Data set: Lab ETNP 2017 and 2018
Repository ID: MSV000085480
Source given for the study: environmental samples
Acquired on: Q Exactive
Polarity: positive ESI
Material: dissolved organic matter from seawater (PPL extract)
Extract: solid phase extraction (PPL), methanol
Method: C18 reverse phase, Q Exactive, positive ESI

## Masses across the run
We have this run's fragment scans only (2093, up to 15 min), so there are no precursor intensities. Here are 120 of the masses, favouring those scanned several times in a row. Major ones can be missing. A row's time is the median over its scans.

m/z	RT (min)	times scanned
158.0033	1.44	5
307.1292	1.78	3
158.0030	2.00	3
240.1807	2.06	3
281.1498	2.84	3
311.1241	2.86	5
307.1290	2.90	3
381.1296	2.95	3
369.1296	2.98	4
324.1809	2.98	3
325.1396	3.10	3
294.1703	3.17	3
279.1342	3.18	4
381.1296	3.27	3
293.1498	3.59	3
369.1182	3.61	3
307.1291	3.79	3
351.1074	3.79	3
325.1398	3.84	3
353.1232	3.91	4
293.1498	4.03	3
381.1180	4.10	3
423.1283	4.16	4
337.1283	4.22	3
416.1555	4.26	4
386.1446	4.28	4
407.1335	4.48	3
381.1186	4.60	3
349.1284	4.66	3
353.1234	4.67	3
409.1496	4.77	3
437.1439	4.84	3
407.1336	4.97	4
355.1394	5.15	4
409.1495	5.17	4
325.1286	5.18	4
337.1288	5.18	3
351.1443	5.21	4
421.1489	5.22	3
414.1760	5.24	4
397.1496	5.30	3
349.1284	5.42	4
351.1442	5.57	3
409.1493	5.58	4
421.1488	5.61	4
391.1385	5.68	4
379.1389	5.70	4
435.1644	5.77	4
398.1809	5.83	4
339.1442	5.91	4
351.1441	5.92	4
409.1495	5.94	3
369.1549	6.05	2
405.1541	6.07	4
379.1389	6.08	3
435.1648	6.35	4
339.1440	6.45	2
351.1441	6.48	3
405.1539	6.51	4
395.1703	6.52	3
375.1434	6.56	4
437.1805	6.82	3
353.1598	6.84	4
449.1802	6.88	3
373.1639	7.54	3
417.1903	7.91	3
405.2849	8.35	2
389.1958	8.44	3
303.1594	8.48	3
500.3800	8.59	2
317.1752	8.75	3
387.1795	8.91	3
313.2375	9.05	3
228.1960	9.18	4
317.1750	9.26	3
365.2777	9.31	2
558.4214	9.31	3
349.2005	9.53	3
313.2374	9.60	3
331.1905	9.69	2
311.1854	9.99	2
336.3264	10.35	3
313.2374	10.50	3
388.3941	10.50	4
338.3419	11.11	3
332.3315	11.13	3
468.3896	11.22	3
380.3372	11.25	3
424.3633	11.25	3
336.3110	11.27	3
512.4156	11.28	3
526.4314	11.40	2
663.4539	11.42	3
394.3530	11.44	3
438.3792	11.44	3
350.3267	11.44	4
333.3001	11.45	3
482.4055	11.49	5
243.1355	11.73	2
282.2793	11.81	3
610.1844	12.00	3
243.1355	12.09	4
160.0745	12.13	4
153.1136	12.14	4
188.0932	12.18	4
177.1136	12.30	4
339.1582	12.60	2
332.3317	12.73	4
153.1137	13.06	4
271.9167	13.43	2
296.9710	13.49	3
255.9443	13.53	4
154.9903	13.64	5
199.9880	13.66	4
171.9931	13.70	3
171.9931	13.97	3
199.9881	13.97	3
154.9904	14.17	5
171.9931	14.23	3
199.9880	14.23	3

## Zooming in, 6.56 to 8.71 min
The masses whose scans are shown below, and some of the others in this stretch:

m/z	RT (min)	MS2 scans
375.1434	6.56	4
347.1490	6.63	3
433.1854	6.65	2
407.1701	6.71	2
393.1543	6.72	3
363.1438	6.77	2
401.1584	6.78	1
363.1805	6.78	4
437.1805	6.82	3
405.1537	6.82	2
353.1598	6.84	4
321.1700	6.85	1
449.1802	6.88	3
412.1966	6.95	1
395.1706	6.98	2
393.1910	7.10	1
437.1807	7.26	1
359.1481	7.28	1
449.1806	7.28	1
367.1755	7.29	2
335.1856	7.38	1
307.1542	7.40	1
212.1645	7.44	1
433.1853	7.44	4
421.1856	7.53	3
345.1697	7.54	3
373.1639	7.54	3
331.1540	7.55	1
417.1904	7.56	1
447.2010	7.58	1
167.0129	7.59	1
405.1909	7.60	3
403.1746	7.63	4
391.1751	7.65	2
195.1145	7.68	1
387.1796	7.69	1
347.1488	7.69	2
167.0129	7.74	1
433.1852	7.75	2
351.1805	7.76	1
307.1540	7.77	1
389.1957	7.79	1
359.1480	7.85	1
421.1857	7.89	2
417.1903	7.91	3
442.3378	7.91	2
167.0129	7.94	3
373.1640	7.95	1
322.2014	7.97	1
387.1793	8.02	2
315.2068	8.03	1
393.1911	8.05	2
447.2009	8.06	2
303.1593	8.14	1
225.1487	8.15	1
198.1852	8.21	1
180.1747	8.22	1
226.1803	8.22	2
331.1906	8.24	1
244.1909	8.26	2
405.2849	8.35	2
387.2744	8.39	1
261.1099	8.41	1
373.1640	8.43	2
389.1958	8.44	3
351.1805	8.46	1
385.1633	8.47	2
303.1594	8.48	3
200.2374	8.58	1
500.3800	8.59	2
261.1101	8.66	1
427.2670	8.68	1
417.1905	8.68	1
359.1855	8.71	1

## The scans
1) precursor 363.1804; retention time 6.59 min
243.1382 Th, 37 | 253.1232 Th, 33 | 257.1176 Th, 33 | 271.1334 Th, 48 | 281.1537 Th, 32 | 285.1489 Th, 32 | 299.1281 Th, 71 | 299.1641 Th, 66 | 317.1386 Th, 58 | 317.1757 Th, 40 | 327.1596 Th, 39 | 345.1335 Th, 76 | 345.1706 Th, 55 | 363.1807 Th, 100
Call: Likely formula C20H26O6 ([M+H]+, ion C20H27O6+). Confidence 0.90.
Peak assignments: 363.1807 = C20H27O6+ precursor; 345.1706 = C20H25O5+ loss of H2O; 327.1596 = C20H23O4+ loss of 2 H2O; 317.1757 = C19H25O4+ loss of CH2O2; 317.1386 = C18H21O5+ loss of C2H6O; 299.1641 = C19H23O3+ loss of CH2O2 + H2O; 299.1281 = C18H19O4+; 285.1489 = C18H21O3+ loss of C2H6O3; 281.1537 = C19H21O2+; 271.1334 = C17H19O3+ loss of C3H8O3; 257.1176 = C16H17O3+ loss of C4H10O3; 253.1232 = C17H17O2+; 243.1382 = C16H19O2+ loss of C4H8O4

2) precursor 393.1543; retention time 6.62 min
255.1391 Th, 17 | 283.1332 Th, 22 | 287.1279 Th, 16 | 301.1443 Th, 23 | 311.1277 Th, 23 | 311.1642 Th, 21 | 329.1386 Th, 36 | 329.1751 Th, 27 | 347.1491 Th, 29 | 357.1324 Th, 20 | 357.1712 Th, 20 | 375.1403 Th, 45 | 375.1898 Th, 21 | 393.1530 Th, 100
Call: Likely formula C20H24O8 ([M+H]+, ion C20H25O8+). Confidence 0.89.
Peak assignments: 393.1530 = C20H25O8+ precursor; 347.1491 = C19H23O6+ loss of CH2O2; 329.1386 = C19H21O5+ loss of CH2O2 + H2O; 311.1277 = C19H19O4+; 301.1443 = C18H21O4+ loss of C2H4O4; 287.1279 = C17H19O4+ loss of C3H6O4; 283.1332 = C18H19O3+ loss of C2H6O5; 255.1391 = C17H19O2+ loss of C3H6O6

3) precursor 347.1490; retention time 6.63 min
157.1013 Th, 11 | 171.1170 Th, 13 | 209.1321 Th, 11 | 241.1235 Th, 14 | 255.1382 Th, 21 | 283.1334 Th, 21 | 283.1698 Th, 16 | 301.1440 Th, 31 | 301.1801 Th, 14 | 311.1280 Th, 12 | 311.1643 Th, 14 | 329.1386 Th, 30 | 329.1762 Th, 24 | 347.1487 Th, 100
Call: Likely formula C19H22O6 ([M+H]+, ion C19H23O6+). Confidence 0.78.
Peak assignments: 347.1487 = C19H23O6+ precursor; 329.1386 = C19H21O5+ loss of H2O; 311.1280 = C19H19O4+ loss of 2 H2O; 301.1440 = C18H21O4+ loss of CH2O2; 283.1334 = C18H19O3+ loss of CH2O2 + H2O; 255.1382 = C17H19O2+ loss of C2H4O4; 241.1235 = C16H17O2+ loss of C3H6O4; 209.1321 = C16H17+ loss of C3H6O6; 171.1170 = C13H15+ loss of C6H8O6; 157.1013 = C12H13+ loss of C7H10O6
Candidates for C19H22O6 [M+H]+, with the chance of each: Gibberellic acid, C=C1CC23CC1(O)CCC2C12C=CC(O)C(C)(C(=O)O1)C2C3C(=O)O, p=0.17; Ponalactone A, CC(C)C1OC(=O)C=C2C1=CC1OC(=O)C3(C)C(O)C4OC4C2(C)C13, p=0.06; not listed, p=0.77

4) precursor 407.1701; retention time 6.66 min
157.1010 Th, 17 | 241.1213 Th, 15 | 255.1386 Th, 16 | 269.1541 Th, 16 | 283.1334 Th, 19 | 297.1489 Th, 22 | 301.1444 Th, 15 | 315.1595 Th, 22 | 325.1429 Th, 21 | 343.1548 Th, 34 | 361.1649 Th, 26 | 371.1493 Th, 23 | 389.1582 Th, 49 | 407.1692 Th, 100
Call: Likely formula C21H26O8 ([M+H]+, ion C21H27O8+). Confidence 0.84.
Peak assignments: 407.1692 = C21H27O8+ precursor; 371.1493 = C21H23O6+ loss of 2 H2O; 361.1649 = C20H25O6+ loss of CH2O2; 343.1548 = C20H23O5+ loss of CH2O2 + H2O; 325.1429 = C20H21O4+; 315.1595 = C19H23O4+ loss of C2H4O4; 301.1444 = C18H21O4+ loss of C3H6O4; 297.1489 = C19H21O3+ loss of C2H6O5; 283.1334 = C18H19O3+ loss of C3H8O5; 269.1541 = C18H21O2+ loss of C3H6O6; 255.1386 = C17H19O2+ loss of C4H8O6; 157.1010 = C12H13+

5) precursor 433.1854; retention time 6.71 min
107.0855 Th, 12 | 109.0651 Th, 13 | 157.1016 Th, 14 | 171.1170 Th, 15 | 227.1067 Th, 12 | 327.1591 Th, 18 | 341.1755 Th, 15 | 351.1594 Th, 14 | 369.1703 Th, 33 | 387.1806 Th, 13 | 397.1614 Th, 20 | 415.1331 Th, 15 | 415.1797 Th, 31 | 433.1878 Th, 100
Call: Ion formula probably C23H29O8+. Confidence 0.89.
Peak assignments: 433.1878 = C23H29O8+ precursor; 387.1806 = C22H27O6+ loss of CH2O2; 369.1703 = C22H25O5+ loss of CH2O2 + H2O; 351.1594 = C22H23O4+; 341.1755 = C21H25O4+ loss of C2H4O4; 327.1591 = C20H23O4+ loss of C3H6O4; 227.1067 = C15H15O2+; 171.1170 = C13H15+; 157.1016 = C12H13+; 109.0651 = C7H9O+; 107.0855 = C8H11+

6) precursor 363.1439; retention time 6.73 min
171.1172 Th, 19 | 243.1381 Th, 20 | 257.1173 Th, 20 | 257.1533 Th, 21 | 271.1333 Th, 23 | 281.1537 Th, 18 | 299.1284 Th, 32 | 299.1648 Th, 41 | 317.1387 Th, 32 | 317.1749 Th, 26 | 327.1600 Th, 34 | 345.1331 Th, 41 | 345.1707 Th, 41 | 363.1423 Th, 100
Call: Likely formula C19H22O7 ([M+H]+, ion C19H23O7+). Confidence 0.90.
Peak assignments: 363.1423 = C19H23O7+ precursor; 345.1331 = C19H21O6+ loss of H2O; 317.1387 = C18H21O5+ loss of CH2O2; 299.1284 = C18H19O4+ loss of CH2O2 + H2O; 271.1333 = C17H19O3+ loss of C2H4O4; 257.1533 = C17H21O2+ loss of C2H2O5; 257.1173 = C16H17O3+ loss of C3H6O4; 243.1381 = C16H19O2+ loss of C3H4O5; 171.1172 = C13H15+ loss of C6H8O7

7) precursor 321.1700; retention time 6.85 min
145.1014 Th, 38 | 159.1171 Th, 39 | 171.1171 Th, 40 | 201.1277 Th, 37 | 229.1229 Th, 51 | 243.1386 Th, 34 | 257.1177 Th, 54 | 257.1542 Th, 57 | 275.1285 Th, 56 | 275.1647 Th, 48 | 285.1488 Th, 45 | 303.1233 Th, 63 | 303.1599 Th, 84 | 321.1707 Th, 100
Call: Likely formula C18H24O5 ([M+H]+, ion C18H25O5+). Confidence 0.88.
Peak assignments: 321.1707 = C18H25O5+ precursor; 303.1599 = C18H23O4+ loss of H2O; 285.1488 = C18H21O3+ loss of 2 H2O; 275.1647 = C17H23O3+ loss of CH2O2; 275.1285 = C16H19O4+ loss of C2H6O; 257.1542 = C17H21O2+ loss of CH2O2 + H2O; 257.1177 = C16H17O3+; 243.1386 = C16H19O2+ loss of C2H6O3; 229.1229 = C15H17O2+ loss of C3H8O3; 201.1277 = C14H17O+ loss of C4H8O4; 171.1171 = C13H15+ loss of C5H10O5; 159.1171 = C12H15+ loss of C6H10O5; 145.1014 = C11H13+ loss of C7H12O5

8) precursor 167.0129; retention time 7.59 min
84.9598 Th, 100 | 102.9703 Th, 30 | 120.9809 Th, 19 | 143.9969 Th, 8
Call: Reads as inorganic or metal-containing ion. Confidence 0.80.

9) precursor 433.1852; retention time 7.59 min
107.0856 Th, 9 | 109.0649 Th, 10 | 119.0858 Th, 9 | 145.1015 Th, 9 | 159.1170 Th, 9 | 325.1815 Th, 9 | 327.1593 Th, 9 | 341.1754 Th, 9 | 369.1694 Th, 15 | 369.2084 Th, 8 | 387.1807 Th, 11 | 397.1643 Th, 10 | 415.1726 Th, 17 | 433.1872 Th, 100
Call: Likely formula C23H28O8 ([M+H]+, ion C23H29O8+). Confidence 0.73.
Peak assignments: 433.1872 = C23H29O8+ precursor; 397.1643 = C23H25O6+ loss of 2 H2O; 387.1807 = C22H27O6+ loss of CH2O2; 369.1694 = C22H25O5+ loss of CH2O2 + H2O; 341.1754 = C21H25O4+ loss of C2H4O4; 327.1593 = C20H23O4+ loss of C3H6O4; 159.1170 = C12H15+; 145.1015 = C11H13+; 119.0858 = C9H11+; 109.0649 = C7H9O+; 107.0856 = C8H11+

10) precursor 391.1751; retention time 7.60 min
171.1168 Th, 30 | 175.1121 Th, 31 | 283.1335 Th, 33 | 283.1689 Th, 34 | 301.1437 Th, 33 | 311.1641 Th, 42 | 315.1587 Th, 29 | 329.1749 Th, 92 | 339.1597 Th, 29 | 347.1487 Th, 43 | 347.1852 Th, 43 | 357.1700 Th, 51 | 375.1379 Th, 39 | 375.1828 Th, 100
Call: Ion formula probably C21H27O7+. Confidence 0.75.
Peak assignments: 347.1852 = C20H27O5+ loss of CO2; 347.1487 = C19H23O6+ loss of C2H4O; 329.1749 = C20H25O4+ loss of CH2O3; 315.1587 = C19H23O4+ loss of C2H4O3; 311.1641 = C20H23O3+ loss of CH4O4; 301.1437 = C18H21O4+ loss of C3H6O3; 283.1689 = C19H23O2+ loss of C2H4O5; 283.1335 = C18H19O3+ loss of C3H8O4; 175.1121 = C12H15O+; 171.1168 = C13H15+

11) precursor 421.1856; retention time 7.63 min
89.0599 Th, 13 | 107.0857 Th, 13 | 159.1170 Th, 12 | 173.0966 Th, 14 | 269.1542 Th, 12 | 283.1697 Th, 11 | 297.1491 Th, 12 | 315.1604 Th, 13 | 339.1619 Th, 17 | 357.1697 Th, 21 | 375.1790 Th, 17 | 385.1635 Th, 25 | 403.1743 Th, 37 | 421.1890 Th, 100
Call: Neutral losses: H2O to 403.1743, CH2O2 + H2O to 357.1697. Fragments with one fitting formula: 159.1170 C12H15+, 107.0857 C8H11+, 89.0599 C4H9O2+.

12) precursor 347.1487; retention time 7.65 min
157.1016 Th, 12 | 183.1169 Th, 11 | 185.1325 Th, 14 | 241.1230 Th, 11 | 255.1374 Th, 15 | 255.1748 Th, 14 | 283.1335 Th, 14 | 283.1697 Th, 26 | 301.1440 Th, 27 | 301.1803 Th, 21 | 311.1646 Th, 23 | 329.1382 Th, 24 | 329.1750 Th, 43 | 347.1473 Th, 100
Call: Likely formula C19H22O6 ([M+H]+, ion C19H23O6+). Confidence 0.75.
Peak assignments: 347.1473 = C19H23O6+ precursor; 329.1382 = C19H21O5+ loss of H2O; 301.1440 = C18H21O4+ loss of CH2O2; 283.1335 = C18H19O3+ loss of CH2O2 + H2O; 255.1374 = C17H19O2+ loss of C2H4O4; 241.1230 = C16H17O2+ loss of C3H6O4; 185.1325 = C14H17+ loss of C5H6O6; 183.1169 = C14H15+ loss of C5H8O6; 157.1016 = C12H13+ loss of C7H10O6
Candidates for C19H22O6 [M+H]+, with the chance of each: Gibberellic acid, C=C1CC23CC1(O)CCC2C12C=CC(O)C(C)(C(=O)O1)C2C3C(=O)O, p=0.17; Ponalactone A, CC(C)C1OC(=O)C=C2C1=CC1OC(=O)C3(C)C(O)C4OC4C2(C)C13, p=0.06; not listed, p=0.77

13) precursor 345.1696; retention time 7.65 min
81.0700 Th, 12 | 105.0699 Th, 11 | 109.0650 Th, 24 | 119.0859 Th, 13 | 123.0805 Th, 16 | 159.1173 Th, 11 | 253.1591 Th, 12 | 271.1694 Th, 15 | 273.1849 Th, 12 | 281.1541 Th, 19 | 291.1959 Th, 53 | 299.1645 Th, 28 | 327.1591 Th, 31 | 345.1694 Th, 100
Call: Composition C20H25O5+; not identified further. Confidence 1.00.
Peak assignments: 345.1694 = C20H25O5+ precursor; 327.1591 = C20H23O4+ loss of H2O; 299.1645 = C19H23O3+ loss of CH2O2; 281.1541 = C19H21O2+ loss of CH2O2 + H2O; 273.1849 = C18H25O2+ loss of C2O3; 271.1694 = C18H23O2+ loss of C2H2O3; 253.1591 = C18H21O+ loss of C2H4O4; 159.1173 = C12H15+ loss of C8H10O5; 123.0805 = C8H11O+; 119.0859 = C9H11+; 109.0650 = C7H9O+; 105.0699 = C8H9+; 81.0700 = C6H9+

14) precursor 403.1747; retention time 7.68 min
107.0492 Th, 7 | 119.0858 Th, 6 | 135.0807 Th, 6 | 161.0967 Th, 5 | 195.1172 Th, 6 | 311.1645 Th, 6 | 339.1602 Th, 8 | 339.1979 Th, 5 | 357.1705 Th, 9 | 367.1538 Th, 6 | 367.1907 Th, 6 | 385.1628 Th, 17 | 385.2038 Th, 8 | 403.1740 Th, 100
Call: Ion formula probably C22H27O7+. Confidence 0.70.
Peak assignments: 403.1740 = C22H27O7+ precursor; 367.1538 = C22H23O5+ loss of 2 H2O; 357.1705 = C21H25O5+ loss of CH2O2; 339.1602 = C21H23O4+ loss of CH2O2 + H2O; 311.1645 = C20H23O3+ loss of C2H4O4; 195.1172 = C15H15+; 161.0967 = C11H13O+; 135.0807 = C9H11O+; 119.0858 = C9H11+; 107.0492 = C7H7O+

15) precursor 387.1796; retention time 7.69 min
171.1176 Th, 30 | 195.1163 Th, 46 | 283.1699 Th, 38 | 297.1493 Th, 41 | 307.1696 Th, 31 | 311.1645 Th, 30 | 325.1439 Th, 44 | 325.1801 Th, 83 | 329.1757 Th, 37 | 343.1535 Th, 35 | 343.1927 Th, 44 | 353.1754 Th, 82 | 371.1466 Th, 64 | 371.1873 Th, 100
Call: Ion formula probably C22H27O6+. This scan alone may not settle the call. Confidence 0.59.
Peak assignments: 343.1535 = C20H23O5+ loss of C2H4O; 329.1757 = C20H25O4+ loss of C2H2O2; 325.1801 = C21H25O3+ loss of CH2O3; 325.1439 = C20H21O4+ loss of C2H6O2; 311.1645 = C20H23O3+ loss of C2H4O3; 307.1696 = C21H23O2+ loss of CH4O4; 297.1493 = C19H21O3+ loss of C3H6O3; 283.1699 = C19H23O2+ loss of C3H4O4; 195.1163 = C15H15+ loss of C7H12O6; 171.1176 = C13H15+

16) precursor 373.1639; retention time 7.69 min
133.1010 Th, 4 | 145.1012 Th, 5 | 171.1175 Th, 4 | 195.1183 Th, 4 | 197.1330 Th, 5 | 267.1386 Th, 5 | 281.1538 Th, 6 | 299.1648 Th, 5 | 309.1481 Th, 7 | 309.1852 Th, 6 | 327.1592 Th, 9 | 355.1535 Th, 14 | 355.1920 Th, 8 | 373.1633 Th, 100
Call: Neutral losses: H2O to 355.1535, CH2O2 to 327.1592, CH2O2 + H2O to 309.1481, C2H2O3 to 299.1648. Fragments with one fitting formula: 171.1175 C13H15+, 145.1012 C11H13+, 133.1010 C10H13+.

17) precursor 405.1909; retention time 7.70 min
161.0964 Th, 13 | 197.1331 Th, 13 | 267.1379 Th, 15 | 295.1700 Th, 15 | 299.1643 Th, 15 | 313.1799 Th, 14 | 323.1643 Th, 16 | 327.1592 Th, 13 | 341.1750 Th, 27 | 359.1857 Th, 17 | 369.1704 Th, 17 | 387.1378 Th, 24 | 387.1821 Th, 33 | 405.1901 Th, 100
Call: Likely formula C22H28O7 ([M+H]+, ion C22H29O7+). Confidence 0.85.
Peak assignments: 405.1901 = C22H29O7+ precursor; 369.1704 = C22H25O5+ loss of 2 H2O; 359.1857 = C21H27O5+ loss of CH2O2; 341.1750 = C21H25O4+ loss of CH2O2 + H2O; 327.1592 = C20H23O4+ loss of C2H6O3; 323.1643 = C21H23O3+; 313.1799 = C20H25O3+ loss of C2H4O4; 299.1643 = C19H23O3+ loss of C3H6O4; 295.1700 = C20H23O2+ loss of C2H6O5; 267.1379 = C18H19O2+ loss of C4H10O5; 197.1331 = C15H17+; 161.0964 = C11H13O+

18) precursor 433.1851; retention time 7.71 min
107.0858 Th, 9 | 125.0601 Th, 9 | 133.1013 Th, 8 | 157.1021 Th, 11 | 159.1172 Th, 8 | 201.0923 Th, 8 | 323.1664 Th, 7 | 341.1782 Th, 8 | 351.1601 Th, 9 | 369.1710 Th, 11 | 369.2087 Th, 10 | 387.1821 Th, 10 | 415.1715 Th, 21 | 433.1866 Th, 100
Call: Ion formula probably C23H29O8+. Confidence 0.58.
Peak assignments: 433.1866 = C23H29O8+ precursor; 369.1710 = C22H25O5+ loss of CH2O2 + H2O; 351.1601 = C22H23O4+; 159.1172 = C12H15+; 157.1021 = C12H13+; 133.1013 = C10H13+; 125.0601 = C7H9O2+; 107.0858 = C8H11+

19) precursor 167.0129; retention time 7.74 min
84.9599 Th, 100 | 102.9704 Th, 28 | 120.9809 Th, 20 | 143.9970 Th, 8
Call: Reads as inorganic or metal-containing ion. Confidence 0.80.

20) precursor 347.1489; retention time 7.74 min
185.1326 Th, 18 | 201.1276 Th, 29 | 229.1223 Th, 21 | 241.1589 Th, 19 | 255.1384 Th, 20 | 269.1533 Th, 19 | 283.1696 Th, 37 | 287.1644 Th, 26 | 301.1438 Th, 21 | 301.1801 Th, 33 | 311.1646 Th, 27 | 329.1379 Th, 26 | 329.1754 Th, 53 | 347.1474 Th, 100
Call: Likely formula C19H22O6 ([M+H]+, ion C19H23O6+). Confidence 0.92.
Peak assignments: 347.1474 = C19H23O6+ precursor; 329.1379 = C19H21O5+ loss of H2O; 301.1438 = C18H21O4+ loss of CH2O2; 269.1533 = C18H21O2+ loss of CH2O4; 255.1384 = C17H19O2+ loss of C2H4O4; 241.1589 = C17H21O+ loss of C2H2O5; 229.1223 = C15H17O2+ loss of C4H6O4; 201.1276 = C14H17O+ loss of C5H6O5; 185.1326 = C14H17+ loss of C5H6O6

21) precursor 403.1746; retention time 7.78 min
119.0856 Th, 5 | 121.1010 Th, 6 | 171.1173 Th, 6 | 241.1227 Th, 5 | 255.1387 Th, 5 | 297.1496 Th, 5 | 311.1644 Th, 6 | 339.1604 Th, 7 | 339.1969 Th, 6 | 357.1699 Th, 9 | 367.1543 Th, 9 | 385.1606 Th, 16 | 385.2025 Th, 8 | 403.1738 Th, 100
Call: Ion formula probably C22H27O7+. This scan alone may not settle the call. Confidence 0.80.
Peak assignments: 403.1738 = C22H27O7+ precursor; 367.1543 = C22H23O5+ loss of 2 H2O; 357.1699 = C21H25O5+ loss of CH2O2; 339.1604 = C21H23O4+ loss of CH2O2 + H2O; 311.1644 = C20H23O3+ loss of C2H4O4; 297.1496 = C19H21O3+ loss of C3H6O4; 255.1387 = C17H19O2+ loss of C5H8O5; 241.1227 = C16H17O2+ loss of C6H10O5; 171.1173 = C13H15+; 121.1010 = C9H13+; 119.0856 = C9H11+

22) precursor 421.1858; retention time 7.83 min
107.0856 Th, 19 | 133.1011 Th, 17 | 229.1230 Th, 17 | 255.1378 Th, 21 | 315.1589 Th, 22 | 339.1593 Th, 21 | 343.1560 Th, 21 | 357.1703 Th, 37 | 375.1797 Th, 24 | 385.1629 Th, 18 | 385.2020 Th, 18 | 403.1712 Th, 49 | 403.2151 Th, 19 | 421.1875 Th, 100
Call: Likely formula C22H28O8 ([M+H]+, ion C22H29O8+). Confidence 0.85.
Peak assignments: 421.1875 = C22H29O8+ precursor; 375.1797 = C21H27O6+ loss of CH2O2; 357.1703 = C21H25O5+ loss of CH2O2 + H2O; 339.1593 = C21H23O4+; 315.1589 = C19H23O4+ loss of C3H6O4; 255.1378 = C17H19O2+ loss of C5H10O6; 229.1230 = C15H17O2+ loss of C7H12O6; 133.1011 = C10H13+; 107.0856 = C8H11+
Candidates for C22H28O8 [M+H]+, with the chance of each: CC1CC12C(=O)C1=C(C(=O)C2O)C2(C)CCCC(C)(CC(=O)O)C2C(O)C1OC=O, p=0.10; not listed, p=0.90

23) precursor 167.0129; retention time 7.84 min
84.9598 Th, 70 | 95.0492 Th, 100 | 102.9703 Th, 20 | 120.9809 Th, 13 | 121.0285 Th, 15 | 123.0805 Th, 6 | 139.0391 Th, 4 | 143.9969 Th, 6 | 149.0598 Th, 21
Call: Reads as inorganic or metal-containing ion. Confidence 0.80.

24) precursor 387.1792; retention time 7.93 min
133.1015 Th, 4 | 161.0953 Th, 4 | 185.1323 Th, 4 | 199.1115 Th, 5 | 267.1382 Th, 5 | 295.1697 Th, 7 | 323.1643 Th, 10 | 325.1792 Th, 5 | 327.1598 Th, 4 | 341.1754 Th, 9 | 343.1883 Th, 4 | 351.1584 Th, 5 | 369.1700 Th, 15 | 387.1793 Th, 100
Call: Composition C22H27O6+; not identified further. Confidence 0.99.
Peak assignments: 387.1793 = C22H27O6+ precursor; 369.1700 = C22H25O5+ loss of H2O; 351.1584 = C22H23O4+ loss of 2 H2O; 341.1754 = C21H25O4+ loss of CH2O2; 327.1598 = C20H23O4+ loss of C2H4O2; 325.1792 = C21H25O3+ loss of CH2O3; 323.1643 = C21H23O3+ loss of CH2O2 + H2O; 295.1697 = C20H23O2+ loss of C2H4O4; 267.1382 = C18H19O2+ loss of C4H8O4; 199.1115 = C14H15O+ loss of C8H12O5; 185.1323 = C14H17+; 161.0953 = C11H13O+; 133.1015 = C10H13+

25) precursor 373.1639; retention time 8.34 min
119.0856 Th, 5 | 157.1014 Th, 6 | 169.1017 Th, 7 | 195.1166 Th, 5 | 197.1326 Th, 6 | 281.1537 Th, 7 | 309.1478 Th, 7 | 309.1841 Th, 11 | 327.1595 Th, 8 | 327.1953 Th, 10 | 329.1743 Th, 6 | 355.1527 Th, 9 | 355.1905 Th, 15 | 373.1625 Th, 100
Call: Ion formula probably C19H26NaO6+. Another ion of the same compound would help confirm this. Confidence 0.66.
Peak assignments: 373.1625 = C19H26NaO6+ precursor; 355.1527 = C19H24NaO5+ loss of H2O; 281.1537 = C19H21O2+; 197.1326 = C15H17+ loss of C4H9NaO6; 195.1166 = C15H15+; 169.1017 = C13H13+; 157.1014 = C12H13+; 119.0856 = C9H11+

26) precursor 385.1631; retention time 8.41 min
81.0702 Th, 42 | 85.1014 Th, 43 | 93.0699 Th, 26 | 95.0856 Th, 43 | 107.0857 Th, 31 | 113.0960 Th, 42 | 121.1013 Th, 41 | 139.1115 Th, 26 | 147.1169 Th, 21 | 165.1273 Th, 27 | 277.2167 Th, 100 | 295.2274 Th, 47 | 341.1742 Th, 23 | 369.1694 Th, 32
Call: Ion formula probably C20H26NaO6+. Another ion of the same compound would help confirm this. Confidence 0.50.
Peak assignments: 165.1273 = C11H17O+; 147.1169 = C11H15+; 139.1115 = C9H15O+; 121.1013 = C9H13+; 113.0960 = C7H13O+; 107.0857 = C8H11+; 95.0856 = C7H11+; 93.0699 = C7H9+; 85.1014 = C6H13+; 81.0702 = C6H9+

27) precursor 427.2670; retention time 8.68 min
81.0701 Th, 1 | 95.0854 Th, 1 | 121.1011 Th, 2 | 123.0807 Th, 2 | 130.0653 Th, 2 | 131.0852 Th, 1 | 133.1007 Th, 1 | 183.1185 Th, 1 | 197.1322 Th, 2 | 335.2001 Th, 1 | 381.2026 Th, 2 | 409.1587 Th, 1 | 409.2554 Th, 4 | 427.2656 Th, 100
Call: Likely formula C21H40O7 ([M+Na]+, ion C21H40NaO7+). Another ion of the same compound would help confirm this. Confidence 0.91.
Peak assignments: 427.2656 = C21H40NaO7+ precursor; 409.2554 = C21H38NaO6+ loss of H2O; 197.1322 = C15H17+; 133.1007 = C10H13+; 131.0852 = C10H11+; 123.0807 = C8H11O+; 121.1011 = C9H13+; 95.0854 = C7H11+; 81.0701 = C6H9+

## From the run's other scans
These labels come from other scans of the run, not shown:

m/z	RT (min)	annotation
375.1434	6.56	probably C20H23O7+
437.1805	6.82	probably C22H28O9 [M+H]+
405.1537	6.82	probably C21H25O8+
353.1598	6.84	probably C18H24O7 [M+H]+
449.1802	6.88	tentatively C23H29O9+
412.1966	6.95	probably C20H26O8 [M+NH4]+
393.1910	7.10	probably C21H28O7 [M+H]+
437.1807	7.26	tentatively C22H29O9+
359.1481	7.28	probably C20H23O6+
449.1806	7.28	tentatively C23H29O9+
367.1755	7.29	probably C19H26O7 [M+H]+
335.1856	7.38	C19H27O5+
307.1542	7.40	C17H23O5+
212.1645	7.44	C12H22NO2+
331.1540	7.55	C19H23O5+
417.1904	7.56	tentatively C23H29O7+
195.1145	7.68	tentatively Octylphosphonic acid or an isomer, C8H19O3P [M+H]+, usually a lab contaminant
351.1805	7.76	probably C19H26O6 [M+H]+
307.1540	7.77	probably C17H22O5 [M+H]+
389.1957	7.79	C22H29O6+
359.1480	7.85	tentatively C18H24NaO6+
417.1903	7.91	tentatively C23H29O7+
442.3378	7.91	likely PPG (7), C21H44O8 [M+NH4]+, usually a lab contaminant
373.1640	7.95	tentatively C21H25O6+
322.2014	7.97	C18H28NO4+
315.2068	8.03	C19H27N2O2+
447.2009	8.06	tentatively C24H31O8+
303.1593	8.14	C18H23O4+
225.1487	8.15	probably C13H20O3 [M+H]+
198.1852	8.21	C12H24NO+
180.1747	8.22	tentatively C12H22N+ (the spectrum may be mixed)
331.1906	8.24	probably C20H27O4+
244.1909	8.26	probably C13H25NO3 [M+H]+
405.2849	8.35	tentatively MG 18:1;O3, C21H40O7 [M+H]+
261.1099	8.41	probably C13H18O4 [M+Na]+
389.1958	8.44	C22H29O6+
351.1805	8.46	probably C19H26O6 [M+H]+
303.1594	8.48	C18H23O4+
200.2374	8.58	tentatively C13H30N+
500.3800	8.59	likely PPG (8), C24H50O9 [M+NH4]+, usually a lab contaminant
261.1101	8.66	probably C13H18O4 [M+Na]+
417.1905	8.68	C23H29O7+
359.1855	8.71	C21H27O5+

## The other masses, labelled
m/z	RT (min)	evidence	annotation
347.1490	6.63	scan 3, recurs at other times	probably C19H22O6 [M+H]+ (perhaps background, or a peak's tail)
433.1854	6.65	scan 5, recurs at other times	tentatively C23H29O8+ (perhaps background, or a peak's tail)
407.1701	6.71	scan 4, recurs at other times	probably C21H26O8 [M+H]+ (perhaps background, or a peak's tail)
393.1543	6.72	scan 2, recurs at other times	probably C20H24O8 [M+H]+ (perhaps background, or a peak's tail)
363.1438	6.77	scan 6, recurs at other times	probably C19H22O7 [M+H]+ (perhaps background, or a peak's tail)
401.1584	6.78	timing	probably [M+H-2H2O]+ of the molecule that gives 437.1805 (C22H28O9)
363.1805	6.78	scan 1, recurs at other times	probably C20H26O6 [M+H]+ (perhaps background, or a peak's tail)
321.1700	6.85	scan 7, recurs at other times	probably C18H24O5 [M+H]+ (perhaps background, or a peak's tail)
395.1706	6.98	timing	probably [M+H]+ of the molecule that gives 412.1966 (C20H26O8)
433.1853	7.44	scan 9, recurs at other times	probably C23H28O8 [M+H]+ (perhaps background, or a peak's tail)
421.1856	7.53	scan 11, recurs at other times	unknown (perhaps background, or a peak's tail)
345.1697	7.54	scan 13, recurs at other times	C20H25O5+ (perhaps background, or a peak's tail)
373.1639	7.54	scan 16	unknown
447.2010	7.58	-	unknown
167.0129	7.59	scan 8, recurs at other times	probably an inorganic or metal-containing ion (perhaps background, or a peak's tail)
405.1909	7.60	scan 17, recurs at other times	probably C22H28O7 [M+H]+ (perhaps background, or a peak's tail)
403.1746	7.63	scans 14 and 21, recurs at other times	tentatively C22H27O7+ (perhaps background, or a peak's tail)
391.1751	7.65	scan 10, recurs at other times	tentatively C21H27O7+ (perhaps background, or a peak's tail)
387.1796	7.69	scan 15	tentatively C22H27O6+
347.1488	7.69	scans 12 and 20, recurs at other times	probably C19H22O6 [M+H]+ (perhaps background, or a peak's tail)
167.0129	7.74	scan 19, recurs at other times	probably an inorganic or metal-containing ion (perhaps background, or a peak's tail)
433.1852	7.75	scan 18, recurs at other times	tentatively C23H29O8+ (perhaps background, or a peak's tail)
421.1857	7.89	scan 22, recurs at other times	probably C22H28O8 [M+H]+ (perhaps background, or a peak's tail)
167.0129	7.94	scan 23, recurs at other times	probably an inorganic or metal-containing ion (perhaps background, or a peak's tail)
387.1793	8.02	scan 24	C22H27O6+
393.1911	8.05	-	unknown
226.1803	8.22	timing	probably [M+H-H2O]+ of the molecule that gives 244.1909 (C13H25NO3)
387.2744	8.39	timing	probably [M+H-H2O]+ of the molecule that gives 405.2849 (tentatively MG 18:1;O3)
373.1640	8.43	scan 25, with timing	probably [M+Na]+ of the molecule that gives 351.1805 (C19H26O6)
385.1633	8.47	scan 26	tentatively C20H26NaO6+
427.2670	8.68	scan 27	probably C21H40O7 [M+Na]+

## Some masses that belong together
- At 6.82 min, 2 masses probably come from one molecule, C22H28O9: 437.1805 [M+H]+ and 401.1584 [M+H-2H2O]+.
- At 6.95 min, 2 masses probably come from one molecule, C20H26O8: 412.1966 [M+NH4]+ and 395.1706 [M+H]+.
- At 8.26 min, 2 masses probably come from one molecule, C13H25NO3: 244.1909 [M+H]+ and 226.1803 [M+H-H2O]+.
- At 8.35 min, 2 masses probably come from one molecule, tentatively MG 18:1;O3 (C21H40O7): 405.2849 [M+H]+ and 387.2744 [M+H-H2O]+.
- At 8.46 min, 2 masses probably come from one molecule, C19H26O6: 351.1805 [M+H]+ and 373.1640 [M+Na]+.